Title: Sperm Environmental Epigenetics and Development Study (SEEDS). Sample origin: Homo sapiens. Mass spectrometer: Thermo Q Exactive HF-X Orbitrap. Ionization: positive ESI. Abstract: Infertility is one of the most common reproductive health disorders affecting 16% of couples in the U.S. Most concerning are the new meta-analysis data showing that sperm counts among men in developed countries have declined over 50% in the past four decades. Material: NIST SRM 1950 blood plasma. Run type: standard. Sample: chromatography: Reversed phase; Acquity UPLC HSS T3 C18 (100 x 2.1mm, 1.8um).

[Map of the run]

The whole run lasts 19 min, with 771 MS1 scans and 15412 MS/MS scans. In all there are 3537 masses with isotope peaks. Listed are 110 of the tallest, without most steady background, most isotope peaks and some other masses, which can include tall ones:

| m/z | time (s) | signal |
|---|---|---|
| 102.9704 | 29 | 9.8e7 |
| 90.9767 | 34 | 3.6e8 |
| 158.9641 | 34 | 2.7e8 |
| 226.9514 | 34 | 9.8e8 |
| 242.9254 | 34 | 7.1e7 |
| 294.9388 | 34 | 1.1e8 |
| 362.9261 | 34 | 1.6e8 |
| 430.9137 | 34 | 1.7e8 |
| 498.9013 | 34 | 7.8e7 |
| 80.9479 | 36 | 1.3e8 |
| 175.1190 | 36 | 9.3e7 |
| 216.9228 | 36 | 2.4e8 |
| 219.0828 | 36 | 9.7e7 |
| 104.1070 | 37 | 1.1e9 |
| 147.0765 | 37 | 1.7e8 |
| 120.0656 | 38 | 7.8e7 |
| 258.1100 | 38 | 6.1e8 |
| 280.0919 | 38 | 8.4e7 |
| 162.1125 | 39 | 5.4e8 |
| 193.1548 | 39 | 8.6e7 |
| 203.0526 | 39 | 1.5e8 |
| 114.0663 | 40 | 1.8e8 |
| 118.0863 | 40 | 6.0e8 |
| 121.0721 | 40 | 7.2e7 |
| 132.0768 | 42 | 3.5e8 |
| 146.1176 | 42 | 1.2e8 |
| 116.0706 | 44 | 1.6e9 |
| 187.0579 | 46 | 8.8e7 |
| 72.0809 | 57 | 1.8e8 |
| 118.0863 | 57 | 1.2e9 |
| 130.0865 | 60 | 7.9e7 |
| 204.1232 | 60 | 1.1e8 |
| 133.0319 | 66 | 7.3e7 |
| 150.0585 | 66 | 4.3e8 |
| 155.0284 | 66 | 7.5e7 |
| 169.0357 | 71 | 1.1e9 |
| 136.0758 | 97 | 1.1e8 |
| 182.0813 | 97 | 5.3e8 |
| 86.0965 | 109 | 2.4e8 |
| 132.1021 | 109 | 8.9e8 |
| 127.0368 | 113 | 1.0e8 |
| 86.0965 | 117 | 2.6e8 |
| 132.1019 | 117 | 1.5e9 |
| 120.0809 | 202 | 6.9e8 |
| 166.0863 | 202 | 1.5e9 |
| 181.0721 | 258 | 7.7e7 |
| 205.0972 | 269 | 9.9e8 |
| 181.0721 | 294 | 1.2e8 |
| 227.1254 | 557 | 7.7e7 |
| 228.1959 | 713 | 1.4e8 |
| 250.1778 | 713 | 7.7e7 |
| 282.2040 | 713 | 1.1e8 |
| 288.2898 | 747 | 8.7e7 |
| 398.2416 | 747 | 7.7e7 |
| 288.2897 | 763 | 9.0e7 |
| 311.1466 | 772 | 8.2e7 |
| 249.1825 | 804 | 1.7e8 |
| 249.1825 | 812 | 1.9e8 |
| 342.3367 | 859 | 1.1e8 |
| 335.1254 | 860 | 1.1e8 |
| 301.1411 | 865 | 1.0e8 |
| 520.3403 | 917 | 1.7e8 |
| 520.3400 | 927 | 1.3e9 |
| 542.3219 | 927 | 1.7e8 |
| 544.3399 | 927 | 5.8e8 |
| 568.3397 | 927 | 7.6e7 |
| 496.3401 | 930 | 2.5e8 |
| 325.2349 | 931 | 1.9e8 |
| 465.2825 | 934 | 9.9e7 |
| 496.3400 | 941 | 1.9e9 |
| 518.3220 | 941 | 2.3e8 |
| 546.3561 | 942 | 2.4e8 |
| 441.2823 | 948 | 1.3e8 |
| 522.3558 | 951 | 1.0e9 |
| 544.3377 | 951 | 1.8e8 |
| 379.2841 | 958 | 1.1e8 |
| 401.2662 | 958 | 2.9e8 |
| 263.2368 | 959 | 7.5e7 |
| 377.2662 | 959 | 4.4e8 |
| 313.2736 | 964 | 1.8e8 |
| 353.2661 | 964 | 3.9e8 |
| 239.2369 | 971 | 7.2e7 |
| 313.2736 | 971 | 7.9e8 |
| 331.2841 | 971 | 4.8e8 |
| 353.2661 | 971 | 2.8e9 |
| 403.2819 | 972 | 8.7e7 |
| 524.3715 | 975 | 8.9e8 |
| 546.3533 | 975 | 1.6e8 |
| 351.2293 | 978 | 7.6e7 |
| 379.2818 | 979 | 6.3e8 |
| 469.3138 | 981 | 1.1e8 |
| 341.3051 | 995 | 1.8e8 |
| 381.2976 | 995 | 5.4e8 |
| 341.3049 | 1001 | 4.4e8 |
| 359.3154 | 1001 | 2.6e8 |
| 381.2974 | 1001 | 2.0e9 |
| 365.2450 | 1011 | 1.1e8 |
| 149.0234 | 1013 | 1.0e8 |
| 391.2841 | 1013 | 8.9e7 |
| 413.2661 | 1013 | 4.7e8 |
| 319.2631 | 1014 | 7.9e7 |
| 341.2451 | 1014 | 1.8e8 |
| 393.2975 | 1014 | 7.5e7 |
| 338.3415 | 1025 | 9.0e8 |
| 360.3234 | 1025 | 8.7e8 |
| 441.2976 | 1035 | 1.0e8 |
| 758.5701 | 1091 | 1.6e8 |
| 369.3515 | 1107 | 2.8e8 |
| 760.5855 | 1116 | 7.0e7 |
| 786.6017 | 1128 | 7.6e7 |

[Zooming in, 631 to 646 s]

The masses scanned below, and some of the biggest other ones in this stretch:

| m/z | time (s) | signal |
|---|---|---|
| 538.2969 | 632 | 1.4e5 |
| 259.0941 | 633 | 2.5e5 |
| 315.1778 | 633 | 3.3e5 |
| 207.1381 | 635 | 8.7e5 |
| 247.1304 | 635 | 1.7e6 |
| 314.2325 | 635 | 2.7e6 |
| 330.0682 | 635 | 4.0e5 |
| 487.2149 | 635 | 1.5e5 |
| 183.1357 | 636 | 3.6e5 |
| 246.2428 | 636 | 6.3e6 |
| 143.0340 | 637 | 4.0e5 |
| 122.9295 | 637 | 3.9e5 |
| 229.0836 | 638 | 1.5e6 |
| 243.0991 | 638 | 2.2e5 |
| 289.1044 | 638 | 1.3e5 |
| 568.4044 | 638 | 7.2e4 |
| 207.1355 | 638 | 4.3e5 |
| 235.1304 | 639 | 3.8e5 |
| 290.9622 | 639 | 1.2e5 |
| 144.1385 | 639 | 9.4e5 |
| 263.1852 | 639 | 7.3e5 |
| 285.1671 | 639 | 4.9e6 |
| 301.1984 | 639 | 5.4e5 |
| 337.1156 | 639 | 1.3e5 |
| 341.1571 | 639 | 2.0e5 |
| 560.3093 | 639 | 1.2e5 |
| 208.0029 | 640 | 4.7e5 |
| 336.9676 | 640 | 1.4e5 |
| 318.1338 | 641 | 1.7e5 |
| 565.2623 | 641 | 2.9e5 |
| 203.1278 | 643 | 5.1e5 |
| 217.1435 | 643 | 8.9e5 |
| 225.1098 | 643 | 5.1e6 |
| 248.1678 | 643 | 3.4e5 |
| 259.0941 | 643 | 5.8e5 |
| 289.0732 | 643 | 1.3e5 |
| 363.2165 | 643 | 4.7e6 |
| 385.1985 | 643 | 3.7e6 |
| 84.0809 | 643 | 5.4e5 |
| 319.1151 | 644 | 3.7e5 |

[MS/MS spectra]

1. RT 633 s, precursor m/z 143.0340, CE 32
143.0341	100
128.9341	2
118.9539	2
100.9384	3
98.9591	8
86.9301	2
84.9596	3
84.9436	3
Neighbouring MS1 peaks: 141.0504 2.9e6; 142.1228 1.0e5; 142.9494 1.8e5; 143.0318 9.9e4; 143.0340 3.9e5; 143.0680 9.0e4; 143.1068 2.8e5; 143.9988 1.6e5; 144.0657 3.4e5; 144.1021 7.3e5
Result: Reads as inorganic or metal-containing ion. Estimated probability 0.80. The spectrum may be mixed.

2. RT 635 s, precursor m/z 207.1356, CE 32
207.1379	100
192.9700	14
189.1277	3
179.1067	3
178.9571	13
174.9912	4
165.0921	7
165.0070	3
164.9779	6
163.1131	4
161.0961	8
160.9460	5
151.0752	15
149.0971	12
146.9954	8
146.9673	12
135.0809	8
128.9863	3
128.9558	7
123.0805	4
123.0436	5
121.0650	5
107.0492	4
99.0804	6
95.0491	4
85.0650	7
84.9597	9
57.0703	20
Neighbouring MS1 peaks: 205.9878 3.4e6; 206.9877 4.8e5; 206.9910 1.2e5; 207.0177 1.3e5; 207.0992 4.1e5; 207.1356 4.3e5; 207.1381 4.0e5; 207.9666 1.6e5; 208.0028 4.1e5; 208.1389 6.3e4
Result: Low-mass fragments fit 135.0809 C9H11O+, 99.0804 C6H11O+, 85.0650 C5H9O+, 57.0703 C4H9+. The spectrum may be mixed.

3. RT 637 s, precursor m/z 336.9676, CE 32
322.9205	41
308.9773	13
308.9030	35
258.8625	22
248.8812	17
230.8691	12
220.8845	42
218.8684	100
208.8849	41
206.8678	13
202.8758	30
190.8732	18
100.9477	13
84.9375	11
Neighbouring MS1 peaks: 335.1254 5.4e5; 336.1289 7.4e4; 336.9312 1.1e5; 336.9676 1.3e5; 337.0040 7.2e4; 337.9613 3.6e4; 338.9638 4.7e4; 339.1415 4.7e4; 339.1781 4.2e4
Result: Reads as inorganic or metal-containing ion. Estimated probability 0.80. The spectrum may be mixed.

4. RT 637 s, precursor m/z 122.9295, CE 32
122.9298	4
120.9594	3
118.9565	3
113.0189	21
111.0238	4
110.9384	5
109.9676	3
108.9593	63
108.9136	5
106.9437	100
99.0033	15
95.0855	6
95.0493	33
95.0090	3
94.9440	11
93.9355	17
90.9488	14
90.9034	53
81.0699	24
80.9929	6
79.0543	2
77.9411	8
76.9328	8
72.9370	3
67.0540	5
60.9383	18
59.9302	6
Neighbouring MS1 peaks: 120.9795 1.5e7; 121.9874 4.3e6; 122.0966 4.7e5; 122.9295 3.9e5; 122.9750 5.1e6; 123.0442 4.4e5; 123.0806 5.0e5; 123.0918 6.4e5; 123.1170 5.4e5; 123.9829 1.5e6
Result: Losses from the precursor: CH4O to 90.9034. The spectrum may be mixed.

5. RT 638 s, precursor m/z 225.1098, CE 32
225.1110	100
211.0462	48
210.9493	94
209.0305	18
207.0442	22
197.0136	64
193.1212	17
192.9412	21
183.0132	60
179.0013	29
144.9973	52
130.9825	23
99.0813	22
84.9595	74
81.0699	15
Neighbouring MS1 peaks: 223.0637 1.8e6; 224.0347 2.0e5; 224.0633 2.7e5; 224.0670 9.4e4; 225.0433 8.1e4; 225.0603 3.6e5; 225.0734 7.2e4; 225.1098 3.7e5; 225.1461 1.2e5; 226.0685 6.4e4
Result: Ion formula probably C10H18NaO4+. This ion alone may not settle the call. The spectrum may be mixed.

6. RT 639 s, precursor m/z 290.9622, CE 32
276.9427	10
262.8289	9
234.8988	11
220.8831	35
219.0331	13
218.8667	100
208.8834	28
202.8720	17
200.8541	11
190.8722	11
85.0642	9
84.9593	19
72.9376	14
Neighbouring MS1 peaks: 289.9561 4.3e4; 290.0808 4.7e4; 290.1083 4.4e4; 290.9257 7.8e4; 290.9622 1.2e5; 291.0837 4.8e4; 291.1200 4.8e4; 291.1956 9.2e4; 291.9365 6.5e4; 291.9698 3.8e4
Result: Reads as inorganic or metal-containing ion. Estimated probability 0.65. The spectrum may be mixed.

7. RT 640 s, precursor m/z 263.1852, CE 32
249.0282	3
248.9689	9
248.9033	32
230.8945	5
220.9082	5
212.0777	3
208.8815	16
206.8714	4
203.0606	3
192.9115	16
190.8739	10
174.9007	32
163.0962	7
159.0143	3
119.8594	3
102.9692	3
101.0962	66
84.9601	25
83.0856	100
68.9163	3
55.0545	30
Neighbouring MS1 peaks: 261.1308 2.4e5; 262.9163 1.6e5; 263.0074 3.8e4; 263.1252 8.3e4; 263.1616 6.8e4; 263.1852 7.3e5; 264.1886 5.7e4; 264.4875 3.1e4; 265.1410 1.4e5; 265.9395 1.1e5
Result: Low-mass fragments fit 101.0962 C6H13O+, 83.0856 C6H11+, 55.0545 C4H7+.

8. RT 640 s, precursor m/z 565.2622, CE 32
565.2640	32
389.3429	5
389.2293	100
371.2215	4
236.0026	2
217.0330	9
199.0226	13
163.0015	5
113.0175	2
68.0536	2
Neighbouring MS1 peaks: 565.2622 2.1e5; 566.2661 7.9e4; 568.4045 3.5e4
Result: Ion C27H42NaO11+, likely [M+Na]+ of C27H42O11; structure open. Estimated probability 0.98. Likely class: Steroids and steroid derivatives.
Candidates for C27H42O11 [M+Na]+, with the chance of each:
Cortolone-3-glucuronide, CC12CC(OC3OC(C(=O)O)C(O)C(O)C3O)CCC1CCC1C2C(=O)CC2(C)C1CCC2(O)C(O)CO, p=0.45
CC12CCC(O)CC1CCC1C2C(O)CC2(C)C1CCC2(O)C(=O)COC1OC(C(=O)O)C(O)C(O)C1O, p=0.15
CC12CCC(OC3OC(C(=O)O)C(O)C(O)C3O)CC1CCC1C2C(O)CC2(C)C1CCC2(O)C(=O)CO, p=0.12
CC(=O)C1CCC2C3CCC4CC(O)(OC5OC(C(=O)O)C(O)C(O)C5O)C(O)(O)CC4(C)C3CCC12C, p=0.03
other, p=0.25
Annotated peaks:
217.0330: C6H10NaO7+
389.2293: C21H34NaO5+
565.2640: C27H42NaO11+ (precursor)

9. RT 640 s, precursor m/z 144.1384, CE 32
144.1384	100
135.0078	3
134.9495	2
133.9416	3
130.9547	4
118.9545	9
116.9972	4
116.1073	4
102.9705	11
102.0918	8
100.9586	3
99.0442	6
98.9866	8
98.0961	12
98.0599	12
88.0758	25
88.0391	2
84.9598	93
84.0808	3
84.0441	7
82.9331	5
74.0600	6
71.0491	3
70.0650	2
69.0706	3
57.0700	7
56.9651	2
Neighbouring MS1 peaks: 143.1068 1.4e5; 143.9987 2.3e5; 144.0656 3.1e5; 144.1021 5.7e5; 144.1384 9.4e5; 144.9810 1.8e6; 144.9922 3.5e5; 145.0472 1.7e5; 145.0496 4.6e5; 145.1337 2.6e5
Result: Ion C8H18NO+, likely [M+H]+ of C8H17NO; structure open. The spectrum may be mixed.

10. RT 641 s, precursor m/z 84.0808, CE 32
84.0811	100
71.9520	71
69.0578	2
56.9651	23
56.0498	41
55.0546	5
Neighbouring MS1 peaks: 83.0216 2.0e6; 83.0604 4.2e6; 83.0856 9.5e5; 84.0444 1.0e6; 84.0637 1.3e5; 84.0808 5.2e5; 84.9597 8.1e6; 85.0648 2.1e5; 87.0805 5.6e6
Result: Composition C5H10N+; not identified further. The spectrum may be mixed.

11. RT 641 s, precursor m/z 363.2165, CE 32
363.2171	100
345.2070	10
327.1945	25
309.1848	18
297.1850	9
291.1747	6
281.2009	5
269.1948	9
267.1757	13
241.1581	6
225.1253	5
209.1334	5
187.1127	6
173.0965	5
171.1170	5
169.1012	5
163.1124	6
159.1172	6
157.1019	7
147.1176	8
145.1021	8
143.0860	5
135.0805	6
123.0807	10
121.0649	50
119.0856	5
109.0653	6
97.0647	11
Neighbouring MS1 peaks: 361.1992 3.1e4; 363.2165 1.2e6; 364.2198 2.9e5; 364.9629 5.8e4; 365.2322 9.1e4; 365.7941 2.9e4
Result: Level 2: Hydrocortisone | C21H30O5 | [M+H]+ | CC12CCC(=O)C=C1CCC1C2C(O)CC2(C)C1CCC2(O)C(=O)CO.
Annotated peaks:
97.0647: C6H9O+
109.0653: C7H9O+
119.0856: C9H11+
121.0649: C8H9O+
123.0807: C8H11O+
135.0805: C9H11O+
143.0860: C11H11+
145.1021: C11H13+
147.1176: C11H15+
157.1019: C12H13+
159.1172: C12H15+
163.1124: C11H15O+
169.1012: C13H13+
171.1170: C13H15+
173.0965: C12H13O+
187.1127: C13H15O+
241.1581: C17H21O+
291.1747: C21H23O+
297.1850: C20H25O2+
309.1848: C21H25O2+ (3 H2O lost)
345.2070: C21H29O4+ (H2O lost)
363.2171: C21H31O5+ (precursor)

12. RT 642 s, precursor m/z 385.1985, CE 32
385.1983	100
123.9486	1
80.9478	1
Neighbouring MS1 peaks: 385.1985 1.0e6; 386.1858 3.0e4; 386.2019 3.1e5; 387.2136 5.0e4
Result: Appears at about the same time as scan 11, and together they fit one molecule, C21H30O5, as [M+H]+ there and [M+Na]+ here. So this ion is probably C21H30NaO5+.

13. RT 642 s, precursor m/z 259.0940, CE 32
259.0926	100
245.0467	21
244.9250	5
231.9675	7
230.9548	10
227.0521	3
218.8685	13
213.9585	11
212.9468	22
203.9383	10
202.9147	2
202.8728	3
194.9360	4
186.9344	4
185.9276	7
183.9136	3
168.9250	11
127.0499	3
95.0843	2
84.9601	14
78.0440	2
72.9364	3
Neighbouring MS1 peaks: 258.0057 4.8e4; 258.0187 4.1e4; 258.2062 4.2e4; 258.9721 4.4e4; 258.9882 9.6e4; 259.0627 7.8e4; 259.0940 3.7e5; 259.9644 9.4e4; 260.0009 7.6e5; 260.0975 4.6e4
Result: Reads as inorganic or metal-containing ion. Estimated probability 0.80.

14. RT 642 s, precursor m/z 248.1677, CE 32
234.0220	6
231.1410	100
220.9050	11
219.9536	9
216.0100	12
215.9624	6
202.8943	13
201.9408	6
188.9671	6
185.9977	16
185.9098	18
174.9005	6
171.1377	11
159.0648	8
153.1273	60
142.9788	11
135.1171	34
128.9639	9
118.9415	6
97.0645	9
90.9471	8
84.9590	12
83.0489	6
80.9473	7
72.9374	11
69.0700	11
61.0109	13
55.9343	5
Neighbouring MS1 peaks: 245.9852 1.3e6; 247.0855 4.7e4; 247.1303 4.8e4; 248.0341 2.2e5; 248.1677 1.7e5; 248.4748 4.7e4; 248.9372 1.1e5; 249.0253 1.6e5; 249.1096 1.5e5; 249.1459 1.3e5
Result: Composition C12H26NO2S+; not identified further. A better scan would help confirm this. Estimated probability 0.96. The spectrum may be mixed.
Annotated peaks:
61.0109: C2H5S+
69.0700: C5H9+
83.0489: C5H7O+
97.0645: C6H9O+
135.1171: C10H15+
153.1273: C10H17O+
171.1377: C10H19O2+ (C2H7NS lost)
231.1410: C12H23O2S+ (NH3 lost)

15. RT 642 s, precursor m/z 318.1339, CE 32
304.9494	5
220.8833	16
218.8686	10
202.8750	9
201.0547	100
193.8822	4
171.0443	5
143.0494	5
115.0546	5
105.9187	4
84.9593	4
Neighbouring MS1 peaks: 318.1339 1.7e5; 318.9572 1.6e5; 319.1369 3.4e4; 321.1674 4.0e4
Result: Ion formula probably C17H20NO5+. Estimated probability 0.79.
Annotated peaks:
115.0546: C9H7+
143.0494: C10H7O+
171.0443: C11H7O2+
201.0547: C12H9O3+

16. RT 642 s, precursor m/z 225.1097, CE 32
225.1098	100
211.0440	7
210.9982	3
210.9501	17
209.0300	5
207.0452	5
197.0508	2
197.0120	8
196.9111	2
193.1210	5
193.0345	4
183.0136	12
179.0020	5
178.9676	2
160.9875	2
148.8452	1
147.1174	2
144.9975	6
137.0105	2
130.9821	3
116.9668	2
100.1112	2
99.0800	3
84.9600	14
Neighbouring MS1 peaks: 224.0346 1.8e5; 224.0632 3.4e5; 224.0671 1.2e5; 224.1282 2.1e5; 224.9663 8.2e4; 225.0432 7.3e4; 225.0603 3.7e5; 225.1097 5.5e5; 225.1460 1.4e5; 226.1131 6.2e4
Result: Ion formula probably C10H18NaO4+. This ion alone may not settle the call. The spectrum may be mixed.

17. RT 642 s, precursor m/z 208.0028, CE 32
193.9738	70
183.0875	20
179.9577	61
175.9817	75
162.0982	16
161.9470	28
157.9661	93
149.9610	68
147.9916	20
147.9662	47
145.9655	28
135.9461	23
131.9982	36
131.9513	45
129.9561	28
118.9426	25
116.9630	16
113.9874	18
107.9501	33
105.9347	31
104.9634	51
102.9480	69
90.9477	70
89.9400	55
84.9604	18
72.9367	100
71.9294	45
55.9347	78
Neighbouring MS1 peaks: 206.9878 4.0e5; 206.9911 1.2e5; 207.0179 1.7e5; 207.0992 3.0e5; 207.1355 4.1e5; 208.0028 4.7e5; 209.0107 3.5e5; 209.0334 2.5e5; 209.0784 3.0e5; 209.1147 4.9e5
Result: Reads as inorganic or metal-containing ion. Estimated probability 0.80.

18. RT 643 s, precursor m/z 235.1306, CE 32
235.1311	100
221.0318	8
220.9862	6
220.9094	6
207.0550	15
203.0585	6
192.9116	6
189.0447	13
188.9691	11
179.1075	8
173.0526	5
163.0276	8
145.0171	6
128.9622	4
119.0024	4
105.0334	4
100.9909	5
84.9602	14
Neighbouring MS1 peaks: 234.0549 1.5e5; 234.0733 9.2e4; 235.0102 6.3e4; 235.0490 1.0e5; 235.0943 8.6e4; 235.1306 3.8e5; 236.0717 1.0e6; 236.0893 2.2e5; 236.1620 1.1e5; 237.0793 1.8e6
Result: Composition C12H20NaO3+; not identified further. This ion alone may not settle the call.

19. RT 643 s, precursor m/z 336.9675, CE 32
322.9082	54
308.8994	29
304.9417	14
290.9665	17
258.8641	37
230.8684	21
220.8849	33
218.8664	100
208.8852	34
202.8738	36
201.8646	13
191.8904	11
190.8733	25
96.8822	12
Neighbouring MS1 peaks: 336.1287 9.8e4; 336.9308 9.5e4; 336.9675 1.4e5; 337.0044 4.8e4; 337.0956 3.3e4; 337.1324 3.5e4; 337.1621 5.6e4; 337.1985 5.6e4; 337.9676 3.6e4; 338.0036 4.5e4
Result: Reads as inorganic or metal-containing ion. Estimated probability 0.80. The spectrum may be mixed.

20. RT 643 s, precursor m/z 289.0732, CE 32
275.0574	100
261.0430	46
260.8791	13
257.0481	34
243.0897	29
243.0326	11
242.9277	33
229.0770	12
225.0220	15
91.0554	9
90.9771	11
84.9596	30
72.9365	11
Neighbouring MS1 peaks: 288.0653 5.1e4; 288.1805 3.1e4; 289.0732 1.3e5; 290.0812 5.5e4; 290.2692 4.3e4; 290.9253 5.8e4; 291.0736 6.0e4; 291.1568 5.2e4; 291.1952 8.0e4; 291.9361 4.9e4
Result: Losses from the precursor: C2H4 to 261.0430, CH4O to 257.0481, C2H6O to 243.0326.

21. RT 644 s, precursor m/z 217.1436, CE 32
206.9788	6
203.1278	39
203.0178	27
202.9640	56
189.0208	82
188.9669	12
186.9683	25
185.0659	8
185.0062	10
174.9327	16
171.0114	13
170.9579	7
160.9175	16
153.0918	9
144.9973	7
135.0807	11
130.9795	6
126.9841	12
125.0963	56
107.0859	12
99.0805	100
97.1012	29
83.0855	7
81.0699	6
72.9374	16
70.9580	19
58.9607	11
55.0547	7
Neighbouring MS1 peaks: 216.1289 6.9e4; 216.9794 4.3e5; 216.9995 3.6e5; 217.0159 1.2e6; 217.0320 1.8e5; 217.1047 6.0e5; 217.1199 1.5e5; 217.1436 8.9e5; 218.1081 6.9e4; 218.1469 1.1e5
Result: Ion C11H21O4+, likely [M+H]+ of C11H20O4; structure open. The spectrum may be mixed.

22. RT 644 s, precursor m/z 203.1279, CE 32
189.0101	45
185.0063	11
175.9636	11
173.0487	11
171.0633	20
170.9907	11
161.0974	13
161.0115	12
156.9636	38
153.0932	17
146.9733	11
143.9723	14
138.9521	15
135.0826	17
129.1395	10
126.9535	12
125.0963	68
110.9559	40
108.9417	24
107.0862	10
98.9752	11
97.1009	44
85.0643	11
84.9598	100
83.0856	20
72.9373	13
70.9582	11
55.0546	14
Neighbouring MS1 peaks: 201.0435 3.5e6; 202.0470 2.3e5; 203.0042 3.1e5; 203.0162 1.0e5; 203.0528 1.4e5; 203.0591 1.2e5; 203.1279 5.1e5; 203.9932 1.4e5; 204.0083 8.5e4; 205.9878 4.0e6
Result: Ion formula probably C10H19O4+. Possibly formed in the source. Much of the strong signal is not assigned to this ion. The spectrum may be mixed.

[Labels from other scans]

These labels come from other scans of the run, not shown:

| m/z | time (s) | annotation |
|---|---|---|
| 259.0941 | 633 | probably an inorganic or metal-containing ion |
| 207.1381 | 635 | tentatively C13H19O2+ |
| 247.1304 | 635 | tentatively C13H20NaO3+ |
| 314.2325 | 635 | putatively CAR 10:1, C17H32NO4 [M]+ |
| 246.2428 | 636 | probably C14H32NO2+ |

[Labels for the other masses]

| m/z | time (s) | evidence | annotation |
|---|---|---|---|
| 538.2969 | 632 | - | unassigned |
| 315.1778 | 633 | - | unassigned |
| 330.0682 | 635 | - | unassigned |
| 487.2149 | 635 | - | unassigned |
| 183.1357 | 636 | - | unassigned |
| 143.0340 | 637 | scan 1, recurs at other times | probably an inorganic or metal-containing ion (perhaps background, or a peak's tail) |
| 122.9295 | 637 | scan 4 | unassigned |
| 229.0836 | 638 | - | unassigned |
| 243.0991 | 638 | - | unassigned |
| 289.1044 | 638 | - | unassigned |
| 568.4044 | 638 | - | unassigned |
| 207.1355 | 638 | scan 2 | unassigned |
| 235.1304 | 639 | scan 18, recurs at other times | probably C12H20NaO3+ (perhaps background, or a peak's tail) |
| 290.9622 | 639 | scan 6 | probably an inorganic or metal-containing ion |
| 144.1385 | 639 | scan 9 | probably C8H17NO [M+H]+ (the spectrum may be mixed) |
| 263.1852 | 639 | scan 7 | unassigned |
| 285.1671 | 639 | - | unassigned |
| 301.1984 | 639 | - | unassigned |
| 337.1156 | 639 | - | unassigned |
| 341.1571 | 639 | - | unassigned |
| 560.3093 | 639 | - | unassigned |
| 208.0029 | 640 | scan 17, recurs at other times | probably an inorganic or metal-containing ion (perhaps background, or a peak's tail) |
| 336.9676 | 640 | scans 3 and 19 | probably an inorganic or metal-containing ion |
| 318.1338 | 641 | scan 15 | tentatively C17H20NO5+ |
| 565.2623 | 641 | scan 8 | probably C27H42O11 [M+Na]+ |
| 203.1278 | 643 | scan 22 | tentatively C10H19O4+ (the spectrum may be mixed) |
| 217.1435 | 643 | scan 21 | probably C11H20O4 [M+H]+ (the spectrum may be mixed) |
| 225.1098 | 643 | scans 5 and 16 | tentatively C10H18NaO4+ (the spectrum may be mixed) |
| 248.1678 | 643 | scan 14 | probably C12H26NO2S+ (the spectrum may be mixed) |
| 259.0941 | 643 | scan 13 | probably an inorganic or metal-containing ion |
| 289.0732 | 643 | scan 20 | unassigned |
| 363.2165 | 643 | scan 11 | putatively Hydrocortisone, C21H30O5 [M+H]+ |
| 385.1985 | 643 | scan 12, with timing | probably [M+Na]+ of the molecule that gives 363.2165 (putatively Hydrocortisone) |
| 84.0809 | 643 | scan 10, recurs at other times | probably C5H10N+ (the spectrum may be mixed) (perhaps background, or a peak's tail) |
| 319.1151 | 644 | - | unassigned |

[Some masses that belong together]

- At 643 s, 2 masses probably come from one molecule, putatively Hydrocortisone (C21H30O5): 363.2165 [M+H]+ and 385.1985 [M+Na]+.